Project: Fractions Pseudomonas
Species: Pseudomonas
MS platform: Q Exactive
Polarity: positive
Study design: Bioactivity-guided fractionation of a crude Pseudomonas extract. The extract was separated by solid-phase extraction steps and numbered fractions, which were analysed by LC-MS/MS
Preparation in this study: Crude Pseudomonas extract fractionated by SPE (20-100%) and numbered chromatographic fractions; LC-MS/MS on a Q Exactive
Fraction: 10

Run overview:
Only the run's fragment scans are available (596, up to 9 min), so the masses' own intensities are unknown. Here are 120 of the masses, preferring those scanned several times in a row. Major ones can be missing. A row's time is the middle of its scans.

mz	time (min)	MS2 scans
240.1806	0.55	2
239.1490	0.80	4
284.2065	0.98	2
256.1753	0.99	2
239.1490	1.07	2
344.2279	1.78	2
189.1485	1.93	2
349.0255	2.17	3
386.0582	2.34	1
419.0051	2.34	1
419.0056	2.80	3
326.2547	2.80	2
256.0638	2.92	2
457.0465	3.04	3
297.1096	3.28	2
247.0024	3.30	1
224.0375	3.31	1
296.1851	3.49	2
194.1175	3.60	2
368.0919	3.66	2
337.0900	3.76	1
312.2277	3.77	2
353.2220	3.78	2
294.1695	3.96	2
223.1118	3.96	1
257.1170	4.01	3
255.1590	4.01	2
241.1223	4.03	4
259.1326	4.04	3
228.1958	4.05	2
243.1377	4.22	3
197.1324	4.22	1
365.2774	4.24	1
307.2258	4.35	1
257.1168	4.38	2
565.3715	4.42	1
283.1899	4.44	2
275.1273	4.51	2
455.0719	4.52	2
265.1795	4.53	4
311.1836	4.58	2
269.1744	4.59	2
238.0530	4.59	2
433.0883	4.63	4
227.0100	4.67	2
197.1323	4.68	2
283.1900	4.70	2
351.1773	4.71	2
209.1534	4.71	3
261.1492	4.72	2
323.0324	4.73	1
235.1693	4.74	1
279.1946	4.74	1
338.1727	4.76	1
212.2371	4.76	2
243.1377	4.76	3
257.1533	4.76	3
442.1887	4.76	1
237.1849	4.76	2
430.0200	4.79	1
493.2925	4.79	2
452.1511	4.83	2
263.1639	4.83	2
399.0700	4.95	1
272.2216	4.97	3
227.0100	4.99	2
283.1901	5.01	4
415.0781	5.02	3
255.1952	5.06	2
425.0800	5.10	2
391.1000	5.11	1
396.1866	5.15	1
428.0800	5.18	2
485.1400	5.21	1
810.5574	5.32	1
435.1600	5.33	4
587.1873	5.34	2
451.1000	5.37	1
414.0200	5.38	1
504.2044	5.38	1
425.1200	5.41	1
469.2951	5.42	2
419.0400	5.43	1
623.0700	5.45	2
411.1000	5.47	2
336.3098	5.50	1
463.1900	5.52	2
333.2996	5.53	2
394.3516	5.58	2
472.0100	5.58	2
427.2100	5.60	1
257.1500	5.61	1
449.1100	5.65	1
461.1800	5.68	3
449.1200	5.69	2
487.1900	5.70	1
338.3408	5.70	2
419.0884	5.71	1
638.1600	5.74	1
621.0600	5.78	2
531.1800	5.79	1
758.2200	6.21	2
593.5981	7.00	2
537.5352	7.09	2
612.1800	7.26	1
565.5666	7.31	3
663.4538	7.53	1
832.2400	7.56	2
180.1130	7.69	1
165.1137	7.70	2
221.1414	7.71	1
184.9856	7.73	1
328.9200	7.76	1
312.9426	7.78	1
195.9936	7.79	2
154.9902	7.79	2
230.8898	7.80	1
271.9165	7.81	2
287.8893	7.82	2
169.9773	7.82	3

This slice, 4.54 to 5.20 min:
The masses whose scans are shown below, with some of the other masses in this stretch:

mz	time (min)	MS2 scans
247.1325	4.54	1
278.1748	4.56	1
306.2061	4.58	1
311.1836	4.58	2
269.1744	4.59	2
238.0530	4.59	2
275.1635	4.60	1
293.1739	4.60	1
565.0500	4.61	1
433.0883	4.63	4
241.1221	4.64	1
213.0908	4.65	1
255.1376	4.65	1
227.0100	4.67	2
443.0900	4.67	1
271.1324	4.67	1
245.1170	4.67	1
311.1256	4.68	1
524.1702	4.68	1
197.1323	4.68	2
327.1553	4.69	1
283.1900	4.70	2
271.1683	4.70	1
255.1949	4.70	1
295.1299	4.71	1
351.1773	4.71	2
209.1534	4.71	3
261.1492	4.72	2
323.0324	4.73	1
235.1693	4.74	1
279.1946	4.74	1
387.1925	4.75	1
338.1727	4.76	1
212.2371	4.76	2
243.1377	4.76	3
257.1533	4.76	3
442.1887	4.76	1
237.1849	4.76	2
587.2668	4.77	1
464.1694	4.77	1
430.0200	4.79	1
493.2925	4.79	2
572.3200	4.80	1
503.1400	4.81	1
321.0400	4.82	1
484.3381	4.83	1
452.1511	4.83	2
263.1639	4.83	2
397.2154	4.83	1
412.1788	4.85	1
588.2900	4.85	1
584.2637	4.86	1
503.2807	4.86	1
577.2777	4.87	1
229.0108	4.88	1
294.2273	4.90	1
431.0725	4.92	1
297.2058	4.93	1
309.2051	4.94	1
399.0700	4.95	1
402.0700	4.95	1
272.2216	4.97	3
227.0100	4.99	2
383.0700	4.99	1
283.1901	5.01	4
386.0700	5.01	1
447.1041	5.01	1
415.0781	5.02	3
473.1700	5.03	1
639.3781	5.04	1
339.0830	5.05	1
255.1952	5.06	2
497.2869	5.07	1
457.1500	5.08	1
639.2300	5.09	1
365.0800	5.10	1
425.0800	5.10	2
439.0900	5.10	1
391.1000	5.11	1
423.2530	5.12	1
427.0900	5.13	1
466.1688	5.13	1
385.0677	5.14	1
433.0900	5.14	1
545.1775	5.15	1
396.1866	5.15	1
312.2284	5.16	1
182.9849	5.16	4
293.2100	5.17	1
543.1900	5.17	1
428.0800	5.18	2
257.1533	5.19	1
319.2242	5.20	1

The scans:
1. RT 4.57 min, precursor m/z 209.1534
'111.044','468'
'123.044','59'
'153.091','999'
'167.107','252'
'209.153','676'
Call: Composition C13H21O2+; not identified further.
Fragment ions:
209.153 C13H21O2+ (precursor)
167.107 C10H15O2+
153.091 C9H13O2+
123.044 C7H7O2+
111.044 C6H7O2+

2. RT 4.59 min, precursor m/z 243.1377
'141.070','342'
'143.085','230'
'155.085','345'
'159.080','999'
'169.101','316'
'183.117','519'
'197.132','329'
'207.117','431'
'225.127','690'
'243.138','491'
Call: Composition C16H19O2+; not identified further.
Fragment ions:
243.138 C16H19O2+ (precursor)
225.127 C16H17O+
207.117 C16H15+
197.132 C15H17+
183.117 C14H15+
169.101 C13H13+
159.080 C11H11O+
155.085 C12H11+
143.085 C11H11+
141.070 C11H9+

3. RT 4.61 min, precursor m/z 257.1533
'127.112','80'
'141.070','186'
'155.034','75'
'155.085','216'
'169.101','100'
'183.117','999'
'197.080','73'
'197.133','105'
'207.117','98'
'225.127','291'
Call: Composition C17H21O2+; not identified further.
Fragment ions:
225.127 C16H17O+
207.117 C16H15+
197.133 C15H17+
183.117 C14H15+
169.101 C13H13+
155.085 C12H11+
141.070 C11H9+
127.112 C8H15O+

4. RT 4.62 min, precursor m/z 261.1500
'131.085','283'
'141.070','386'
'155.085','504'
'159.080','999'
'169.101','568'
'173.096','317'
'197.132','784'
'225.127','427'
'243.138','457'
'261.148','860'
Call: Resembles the [M+H]+ spectrum of Damsin (C=C1C(=O)OC2C1CCC(C)C1CCC(=O)C12C, m/z 249.1485); the precursor differs by +C. (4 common, 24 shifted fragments) So [M+H]+ of C16H20O3. Treat the relationship as a lead only.
Fragment ions:
261.148 C16H21O3+ (precursor)
243.138 C16H19O2+
225.127 C16H17O+
197.132 C15H17+
173.096 C12H13O+
169.101 C13H13+
159.080 C11H11O+
155.085 C12H11+
141.070 C11H9+
131.085 C10H11+

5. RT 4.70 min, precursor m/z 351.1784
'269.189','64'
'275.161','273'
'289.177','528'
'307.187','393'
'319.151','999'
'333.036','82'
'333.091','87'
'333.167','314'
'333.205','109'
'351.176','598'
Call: C17H28NaO6+; most likely C17H28O6 as [M+Na]+. No structure assigned.
Fragment ions:
351.176 C17H28NaO6+ (precursor)
333.167 C17H26NaO5+
319.151 C16H24NaO5+
307.187 C16H28NaO4+
289.177 C16H26NaO3+
275.161 C15H24NaO3+

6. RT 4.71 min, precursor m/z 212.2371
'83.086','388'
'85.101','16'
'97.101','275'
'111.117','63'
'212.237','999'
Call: Composition C14H30N+; not identified further.
Fragment ions:
212.237 C14H30N+ (precursor)
111.117 C8H15+
97.101 C7H13+
85.101 C6H13+
83.086 C6H11+

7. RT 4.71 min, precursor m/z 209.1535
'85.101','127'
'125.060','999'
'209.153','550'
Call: C13H21O2+; most likely C13H20O2 as [M+H]+. No structure assigned.
Possible structures for C13H20O2 [M+H]+ (probability):
2-Hexyl-5-methylresorcinol, CCCCCCc1c(O)cc(C)cc1O, p=0.13
3-hexyl-5-methoxyphenol, CCCCCCc1cc(O)cc(OC)c1, p=0.06
none of these, p=0.81
Fragment ions:
209.153 C13H21O2+ (precursor)
125.060 C7H9O2+
85.101 C6H13+

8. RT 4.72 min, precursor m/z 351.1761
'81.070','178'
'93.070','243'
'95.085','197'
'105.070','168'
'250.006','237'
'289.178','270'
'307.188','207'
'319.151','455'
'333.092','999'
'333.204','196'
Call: C17H28NaO6+; most likely C17H28O6 as [M+Na]+. No structure assigned.
Fragment ions:
319.151 C16H24NaO5+
307.188 C16H28NaO4+
289.178 C16H26NaO3+
105.070 C8H9+
95.085 C7H11+
93.070 C7H9+
81.070 C6H9+

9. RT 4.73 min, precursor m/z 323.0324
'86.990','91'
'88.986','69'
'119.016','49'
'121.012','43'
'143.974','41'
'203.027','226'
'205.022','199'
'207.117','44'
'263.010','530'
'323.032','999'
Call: Losses from the precursor: C2H4O2 to 263.010. No confident formula. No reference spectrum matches.

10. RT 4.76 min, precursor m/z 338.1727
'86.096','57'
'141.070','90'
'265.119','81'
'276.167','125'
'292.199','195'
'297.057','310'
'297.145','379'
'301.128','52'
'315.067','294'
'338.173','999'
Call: Composition C19H25NNaO3+; not identified further. Another ion of the same compound would help confirm this.

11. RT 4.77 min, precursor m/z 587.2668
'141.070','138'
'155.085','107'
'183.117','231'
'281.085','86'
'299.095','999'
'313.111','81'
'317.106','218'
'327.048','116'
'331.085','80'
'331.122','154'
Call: Small ions: 155.085 C12H11+, 141.070 C11H9+. No confident formula. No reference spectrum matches.

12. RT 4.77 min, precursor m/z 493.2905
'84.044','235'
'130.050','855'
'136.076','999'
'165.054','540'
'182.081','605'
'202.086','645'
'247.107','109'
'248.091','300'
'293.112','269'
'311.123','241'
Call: C26H41N2O7+; most likely C26H40N2O7 as [M+H]+. No structure assigned. Likely class: Carboxylic acids and derivatives.
Possible structures for C26H40N2O7 [M+H]+ (probability):
CCCCCCCCCCCC(=O)NC(CCC(=O)NC(Cc1ccc(O)cc1)C(=O)O)C(=O)O (in silico), p=0.22
none of these, p=0.78
Fragment ions:
311.123 C14H19N2O6+
293.112 C14H17N2O5+
248.091 C13H14NO4+
247.107 C13H15N2O3+
202.086 C12H12NO2+
182.081 C9H12NO3+
165.054 C9H9O3+
136.076 C8H10NO+
130.050 C5H8NO3+
84.044 C4H6NO+

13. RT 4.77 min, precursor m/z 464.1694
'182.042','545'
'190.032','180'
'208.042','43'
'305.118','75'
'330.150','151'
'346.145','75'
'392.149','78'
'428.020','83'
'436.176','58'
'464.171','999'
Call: C21H31NNaO7S+; most likely C21H31NO7S as [M+Na]+. No structure assigned. Another ion of the same compound would help confirm this.
Fragment ions:
464.171 C21H31NNaO7S+ (precursor)
436.176 C20H31NNaO6S+
392.149 C18H27NNaO5S+
346.145 C17H25NNaO3S+
330.150 C17H25NNaO2S+
182.042 C6H9NNaO4+

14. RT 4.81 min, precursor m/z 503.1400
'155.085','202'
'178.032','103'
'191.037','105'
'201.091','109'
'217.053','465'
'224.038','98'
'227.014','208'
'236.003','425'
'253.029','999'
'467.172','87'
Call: Small ions: 155.085 C12H11+. No confident formula. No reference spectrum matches.

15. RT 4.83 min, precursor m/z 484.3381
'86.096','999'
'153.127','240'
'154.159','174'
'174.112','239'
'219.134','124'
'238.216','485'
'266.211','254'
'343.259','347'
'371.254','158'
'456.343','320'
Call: C25H46N3O6+; most likely C25H45N3O6 as [M+H]+. No structure assigned.
Fragment ions:
456.343 C24H46N3O5+
371.254 C19H35N2O5+
343.259 C18H35N2O4+
266.211 C16H28NO2+
238.216 C15H28NO+
219.134 C9H19N2O4+
174.112 C8H16NO3+
154.159 C10H20N+
153.127 C10H17O+
86.096 C5H12N+

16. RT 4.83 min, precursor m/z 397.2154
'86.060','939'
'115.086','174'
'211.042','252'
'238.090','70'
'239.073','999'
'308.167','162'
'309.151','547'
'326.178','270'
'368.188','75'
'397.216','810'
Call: Tentative composition C20H33N2O4S+.
Fragment ions:
397.216 C20H33N2O4S+ (precursor)
368.188 C19H30NO4S+
326.178 C17H28NO3S+
309.151 C17H25O3S+
308.167 C17H26NO2S+
239.073 C12H15O3S+
238.090 C12H16NO2S+
211.042 C10H11O3S+
115.086 C5H11N2O+
86.060 C4H8NO+

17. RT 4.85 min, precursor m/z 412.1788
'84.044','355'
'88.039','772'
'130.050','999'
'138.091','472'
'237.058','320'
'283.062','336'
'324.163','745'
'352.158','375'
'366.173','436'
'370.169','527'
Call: Composition C20H30NO6S+; not identified further. Likely class: Carboxylic acids and derivatives.
Fragment ions:
370.169 C18H28NO5S+
366.173 C19H28NO4S+
352.158 C18H26NO4S+
324.163 C17H26NO3S+
283.062 C13H15O5S+
237.058 C12H13O3S+
138.091 C8H12NO+
130.050 C5H8NO3+
88.039 C3H6NO2+
84.044 C4H6NO+

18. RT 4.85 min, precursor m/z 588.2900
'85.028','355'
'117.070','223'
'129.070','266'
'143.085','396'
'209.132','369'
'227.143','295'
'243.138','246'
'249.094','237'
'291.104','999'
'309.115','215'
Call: Small ions: 143.085 C11H11+, 129.070 C10H9+, 117.070 C9H9+, 85.028 C4H5O2+. No confident formula. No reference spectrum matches.

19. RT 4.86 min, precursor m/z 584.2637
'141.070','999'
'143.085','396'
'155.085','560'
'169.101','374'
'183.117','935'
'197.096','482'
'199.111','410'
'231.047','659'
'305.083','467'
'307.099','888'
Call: Small ions: 169.101 C13H13+, 155.085 C12H11+, 143.085 C11H11+, 141.070 C11H9+. No confident formula. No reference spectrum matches.

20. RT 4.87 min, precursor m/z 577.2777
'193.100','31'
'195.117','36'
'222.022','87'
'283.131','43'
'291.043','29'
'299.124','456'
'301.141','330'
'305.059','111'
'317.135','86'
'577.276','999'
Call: Tentative composition C32H42NaO8+.
Fragment ions:
577.276 C32H42NaO8+ (precursor)
317.135 C16H22NaO5+
301.141 C16H22NaO4+
299.124 C16H20NaO4+
283.131 C16H20NaO3+
195.117 C15H15+

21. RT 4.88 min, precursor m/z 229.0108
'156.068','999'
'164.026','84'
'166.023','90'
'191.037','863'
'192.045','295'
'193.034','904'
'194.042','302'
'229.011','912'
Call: Tentative composition C10H9Cl2N2+. What was isolated is the M+2 isotope of that ion.

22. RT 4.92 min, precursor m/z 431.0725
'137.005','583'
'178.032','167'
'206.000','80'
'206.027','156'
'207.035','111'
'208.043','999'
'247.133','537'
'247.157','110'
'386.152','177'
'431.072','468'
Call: C20H19N2O5S2+; most likely C20H18N2O5S2 as [M+H]+. No structure assigned.
Fragment ions:
431.072 C20H19N2O5S2+ (precursor)
208.043 C10H10NO2S+
207.035 C10H9NO2S+•
206.027 C10H8NO2S+
178.032 C9H8NOS+
137.005 C7H5OS+

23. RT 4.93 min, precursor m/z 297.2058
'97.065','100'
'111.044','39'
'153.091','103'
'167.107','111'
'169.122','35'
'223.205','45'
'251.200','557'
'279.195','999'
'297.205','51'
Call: C17H29O4+; most likely C17H28O4 as [M+H]+. No structure assigned.
Fragment ions:
297.205 C17H29O4+ (precursor)
279.195 C17H27O3+
251.200 C16H27O2+
223.205 C15H27O+
167.107 C10H15O2+
153.091 C9H13O2+
97.065 C6H9O+

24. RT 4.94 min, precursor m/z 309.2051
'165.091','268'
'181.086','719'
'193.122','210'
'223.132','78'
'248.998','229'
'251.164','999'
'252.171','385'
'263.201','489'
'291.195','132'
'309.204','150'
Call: Tentative composition C18H29O4+.
Fragment ions:
309.204 C18H29O4+ (precursor)
291.195 C18H27O3+
263.201 C17H27O2+
252.171 C15H24O3+•
251.164 C15H23O3+
223.132 C13H19O3+
193.122 C12H17O2+
181.086 C10H13O3+
165.091 C10H13O2+

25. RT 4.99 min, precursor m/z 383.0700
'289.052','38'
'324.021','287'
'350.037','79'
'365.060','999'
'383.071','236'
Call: Losses from the precursor: H2O to 365.060. Tentative formulas, best first: C21H17Cl2N2O+, score 0.21. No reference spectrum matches.

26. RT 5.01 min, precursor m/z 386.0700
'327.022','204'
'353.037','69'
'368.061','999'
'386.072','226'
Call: Tentative formulas, best first: C15H16NO11+, score 0.77; C19H14ClFN3O3+, score 0.08. If right, neutral C15H15NO11, [M+H]+. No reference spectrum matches.

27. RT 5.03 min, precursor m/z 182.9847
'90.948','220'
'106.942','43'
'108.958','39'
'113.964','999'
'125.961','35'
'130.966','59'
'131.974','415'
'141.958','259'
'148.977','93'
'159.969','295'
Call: Reads as iron adduct ion (FeC5H7N2O2+).

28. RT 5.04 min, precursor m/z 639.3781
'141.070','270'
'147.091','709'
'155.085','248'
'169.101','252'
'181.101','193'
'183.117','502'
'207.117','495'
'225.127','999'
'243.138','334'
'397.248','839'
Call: Small ions: 169.101 C13H13+, 155.085 C12H11+, 147.091 C9H11N2+, 141.070 C11H9+. No confident formula. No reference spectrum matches.

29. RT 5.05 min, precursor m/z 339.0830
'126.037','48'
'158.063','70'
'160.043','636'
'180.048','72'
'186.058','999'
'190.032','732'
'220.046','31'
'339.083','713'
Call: C15H18N2O3S2, [M+H]+: Pyochelin Methyl Ester or an isomer (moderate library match). c1(C2=NC(C3SCC(C(=O)OC)N3C)CS2)ccccc1O.
Fragment ions:
339.083 C15H19N2O3S2+ (precursor)
190.032 C10H8NOS+
186.058 C8H12NO2S+
180.048 C9H10NOS+
160.043 C6H10NO2S+
158.063 C7H12NOS+
126.037 C6H8NS+

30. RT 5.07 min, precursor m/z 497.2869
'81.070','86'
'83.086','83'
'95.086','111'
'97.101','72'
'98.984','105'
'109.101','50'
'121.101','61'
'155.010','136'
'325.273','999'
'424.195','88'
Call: C23H46O9P+; most likely C23H45O9P as [M+H]+. No structure assigned.
Fragment ions:
325.273 C20H37O3+
155.010 C3H8O5P+
121.101 C9H13+
109.101 C8H13+
98.984 H4O4P+
97.101 C7H13+
95.086 C7H11+
83.086 C6H11+
81.070 C6H9+

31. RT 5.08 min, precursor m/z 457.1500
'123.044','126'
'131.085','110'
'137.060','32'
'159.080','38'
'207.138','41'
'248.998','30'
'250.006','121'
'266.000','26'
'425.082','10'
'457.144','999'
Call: Small ions: 131.085 C10H11+. No confident formula. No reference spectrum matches.

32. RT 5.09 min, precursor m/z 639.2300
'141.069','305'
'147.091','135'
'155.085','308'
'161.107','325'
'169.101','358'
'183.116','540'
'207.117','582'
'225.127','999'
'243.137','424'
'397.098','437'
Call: Small ions: 169.101 C13H13+, 161.107 C10H13N2+, 155.085 C12H11+, 147.091 C9H11N2+, 141.069 C11H9+. No confident formula. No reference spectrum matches.

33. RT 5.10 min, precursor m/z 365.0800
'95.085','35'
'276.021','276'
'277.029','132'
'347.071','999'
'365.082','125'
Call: Tentative formulas, best first: C16H17N2O6S+, score 0.65; C19H14ClN4O2+, score 0.25. If right, neutral C16H16N2O6S, [M+H]+. Assuming C16H17N2O6S+: fragment formulas: 347.071 C16H15N2O5S+, 277.029 C12H9N2O4S+. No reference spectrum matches.

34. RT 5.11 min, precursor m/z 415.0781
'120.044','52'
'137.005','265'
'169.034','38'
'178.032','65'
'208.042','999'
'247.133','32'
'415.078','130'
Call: Tentative composition C20H19N2O4S2+.
Fragment ions:
415.078 C20H19N2O4S2+ (precursor)
208.042 C10H10NO2S+
178.032 C9H8NOS+
137.005 C7H5OS+
120.044 C7H6NO+

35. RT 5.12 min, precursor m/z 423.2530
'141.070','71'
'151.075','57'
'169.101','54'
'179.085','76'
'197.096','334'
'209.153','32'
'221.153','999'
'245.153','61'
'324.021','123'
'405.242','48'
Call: Tentative composition C27H35O4+.
Fragment ions:
405.242 C27H33O3+
245.153 C16H21O2+
221.153 C14H21O2+
197.096 C14H13O+
179.085 C14H11+
169.101 C13H13+
151.075 C9H11O2+
141.070 C11H9+

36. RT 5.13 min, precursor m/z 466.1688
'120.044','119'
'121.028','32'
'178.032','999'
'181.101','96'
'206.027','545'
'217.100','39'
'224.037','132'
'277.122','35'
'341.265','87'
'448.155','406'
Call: Composition C26H28NO5S+; not identified further.
Fragment ions:
448.155 C26H26NO4S+
224.037 C10H10NO3S+
206.027 C10H8NO2S+
181.101 C14H13+
178.032 C9H8NOS+
120.044 C7H6NO+

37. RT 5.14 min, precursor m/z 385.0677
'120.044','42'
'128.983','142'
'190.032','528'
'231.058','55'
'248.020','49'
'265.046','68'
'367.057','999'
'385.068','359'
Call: Losses from the precursor: H2O to 367.057. Tentative formulas, best first: C19H17N2O3S2+, score 0.49. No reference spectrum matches.

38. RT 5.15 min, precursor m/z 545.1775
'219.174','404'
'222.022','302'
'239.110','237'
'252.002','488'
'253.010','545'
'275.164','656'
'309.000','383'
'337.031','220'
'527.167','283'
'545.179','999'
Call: Likely Vilaprisan, CC12CC(c3ccc(S(C)(=O)=O)cc3)C3=C4CCC(=O)C=C4CCC3C1CCC2(O)C(F)(F)C(F)(F)F (C27H29F5O4S, [M+H]+).
Possible structures for C27H29F5O4S [M+H]+ (probability):
Vilaprisan, CC12CC(c3ccc(S(C)(=O)=O)cc3)C3=C4CCC(=O)C=C4CCC3C1CCC2(O)C(F)(F)C(F)(F)F, p=0.72
none of these, p=0.28
Fragment ions:
545.179 C27H30F5O4S+ (precursor)
527.167 C27H28F5O3S+

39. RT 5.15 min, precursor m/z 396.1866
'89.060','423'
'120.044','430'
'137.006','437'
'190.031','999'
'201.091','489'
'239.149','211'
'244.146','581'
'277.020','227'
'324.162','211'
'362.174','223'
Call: Tentative composition C16H30NO10+. This spectrum alone may not be enough to confirm it.

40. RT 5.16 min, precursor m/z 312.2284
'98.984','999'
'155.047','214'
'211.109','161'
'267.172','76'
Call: C14H35NO4P+; most likely C14H31O4P as [M+NH4]+. No structure assigned.
Possible structures for C14H31O4P [M+NH4]+ (probability):
dibutyl hexyl phosphate, CCCCCCOP(=O)(OCCCC)OCCCC, p=0.11
butyl ethyl octyl phosphate, CCCCCCCCOP(=O)(OCC)OCCCC, p=0.04
none of these, p=0.85
Fragment ions:
267.172 C12H28O4P+
211.109 C8H20O4P+
155.047 C4H12O4P+
98.984 H4O4P+

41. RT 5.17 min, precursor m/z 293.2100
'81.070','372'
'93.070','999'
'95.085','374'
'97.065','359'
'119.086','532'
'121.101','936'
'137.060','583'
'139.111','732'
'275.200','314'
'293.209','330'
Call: Composition C18H29O3+; not identified further.
Fragment ions:
293.209 C18H29O3+ (precursor)
275.200 C18H27O2+
139.111 C9H15O+
137.060 C8H9O2+
121.101 C9H13+
119.086 C9H11+
97.065 C6H9O+
95.085 C7H11+
93.070 C7H9+
81.070 C6H9+

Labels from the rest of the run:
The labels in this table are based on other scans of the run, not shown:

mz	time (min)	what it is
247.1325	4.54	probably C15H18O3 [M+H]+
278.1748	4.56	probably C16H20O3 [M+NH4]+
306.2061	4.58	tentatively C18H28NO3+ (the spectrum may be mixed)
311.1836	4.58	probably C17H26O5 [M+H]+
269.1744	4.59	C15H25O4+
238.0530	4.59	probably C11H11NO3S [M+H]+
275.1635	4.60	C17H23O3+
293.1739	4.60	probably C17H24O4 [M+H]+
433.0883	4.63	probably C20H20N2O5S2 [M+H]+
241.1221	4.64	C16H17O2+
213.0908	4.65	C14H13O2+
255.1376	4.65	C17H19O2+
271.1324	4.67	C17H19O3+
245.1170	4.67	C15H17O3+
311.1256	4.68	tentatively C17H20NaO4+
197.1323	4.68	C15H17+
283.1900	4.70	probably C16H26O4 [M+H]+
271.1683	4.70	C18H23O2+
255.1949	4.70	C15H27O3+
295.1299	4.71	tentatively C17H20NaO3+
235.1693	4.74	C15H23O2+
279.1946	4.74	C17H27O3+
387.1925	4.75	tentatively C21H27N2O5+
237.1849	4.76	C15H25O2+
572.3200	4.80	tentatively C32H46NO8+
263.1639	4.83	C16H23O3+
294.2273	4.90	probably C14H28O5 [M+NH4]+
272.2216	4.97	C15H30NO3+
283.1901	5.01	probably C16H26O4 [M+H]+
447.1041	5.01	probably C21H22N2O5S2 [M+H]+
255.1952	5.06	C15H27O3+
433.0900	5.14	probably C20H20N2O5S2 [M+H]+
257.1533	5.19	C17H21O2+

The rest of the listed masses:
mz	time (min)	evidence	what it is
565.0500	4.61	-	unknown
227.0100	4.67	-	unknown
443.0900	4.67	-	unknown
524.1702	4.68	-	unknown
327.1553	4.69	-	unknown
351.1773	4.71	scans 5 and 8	probably C17H28O6 [M+Na]+
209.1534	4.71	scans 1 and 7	probably C13H20O2 [M+H]+
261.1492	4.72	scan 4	probably C16H20O3 [M+H]+
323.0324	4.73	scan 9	unknown
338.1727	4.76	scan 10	probably C19H25NNaO3+
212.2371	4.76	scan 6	C14H30N+
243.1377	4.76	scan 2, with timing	probably [M+H-H2O]+ of the molecule that gives 261.1492 (C16H20O3)
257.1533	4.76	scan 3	C17H21O2+
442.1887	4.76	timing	probably [M+H]+ of the molecule that gives 464.1694 (C21H31NO7S)
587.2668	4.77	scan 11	unknown
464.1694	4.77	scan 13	probably C21H31NO7S [M+Na]+
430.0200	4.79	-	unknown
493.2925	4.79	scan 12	probably C26H40N2O7 [M+H]+
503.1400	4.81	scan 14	unknown
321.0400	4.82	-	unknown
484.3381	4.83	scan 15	probably C25H45N3O6 [M+H]+
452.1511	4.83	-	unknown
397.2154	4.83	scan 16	tentatively C20H33N2O4S+
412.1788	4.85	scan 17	C20H30NO6S+
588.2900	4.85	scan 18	unknown
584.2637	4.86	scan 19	unknown
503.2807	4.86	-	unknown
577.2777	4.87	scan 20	tentatively C32H42NaO8+
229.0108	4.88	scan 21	perhaps an isotope peak of C10H9Cl2N2+
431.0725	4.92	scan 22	probably C20H18N2O5S2 [M+H]+
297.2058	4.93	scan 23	probably C17H28O4 [M+H]+
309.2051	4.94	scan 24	tentatively C18H29O4+
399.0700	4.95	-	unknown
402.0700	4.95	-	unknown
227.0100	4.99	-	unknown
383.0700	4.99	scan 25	unknown
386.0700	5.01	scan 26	unknown
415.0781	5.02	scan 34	tentatively C20H19N2O4S2+
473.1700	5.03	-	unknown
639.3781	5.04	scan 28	unknown
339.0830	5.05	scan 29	tentatively Pyochelin Methyl Ester or an isomer, C15H18N2O3S2 [M+H]+
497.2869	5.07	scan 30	probably C23H45O9P [M+H]+
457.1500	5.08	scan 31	unknown
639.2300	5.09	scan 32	unknown
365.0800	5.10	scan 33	unknown
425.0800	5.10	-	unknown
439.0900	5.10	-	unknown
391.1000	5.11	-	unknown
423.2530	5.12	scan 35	tentatively C27H35O4+
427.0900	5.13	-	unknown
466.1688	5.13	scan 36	C26H28NO5S+
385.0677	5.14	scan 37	unknown
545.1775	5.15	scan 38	likely Vilaprisan, C27H29F5O4S [M+H]+
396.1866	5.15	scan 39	tentatively C16H30NO10+
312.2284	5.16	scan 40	probably C14H31O4P [M+NH4]+
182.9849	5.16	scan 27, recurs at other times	probably an iron adduct ion (perhaps background, or a peak's tail)
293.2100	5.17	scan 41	C18H29O3+
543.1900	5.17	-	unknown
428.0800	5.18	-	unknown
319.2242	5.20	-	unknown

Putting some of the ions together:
- At 4.72 min, 2 masses probably come from one molecule, C16H20O3: 261.1492 [M+H]+ and 243.1377 [M+H-H2O]+.
- At 4.77 min, 2 masses probably come from one molecule, C21H31NO7S: 464.1694 [M+Na]+ and 442.1887 [M+H]+.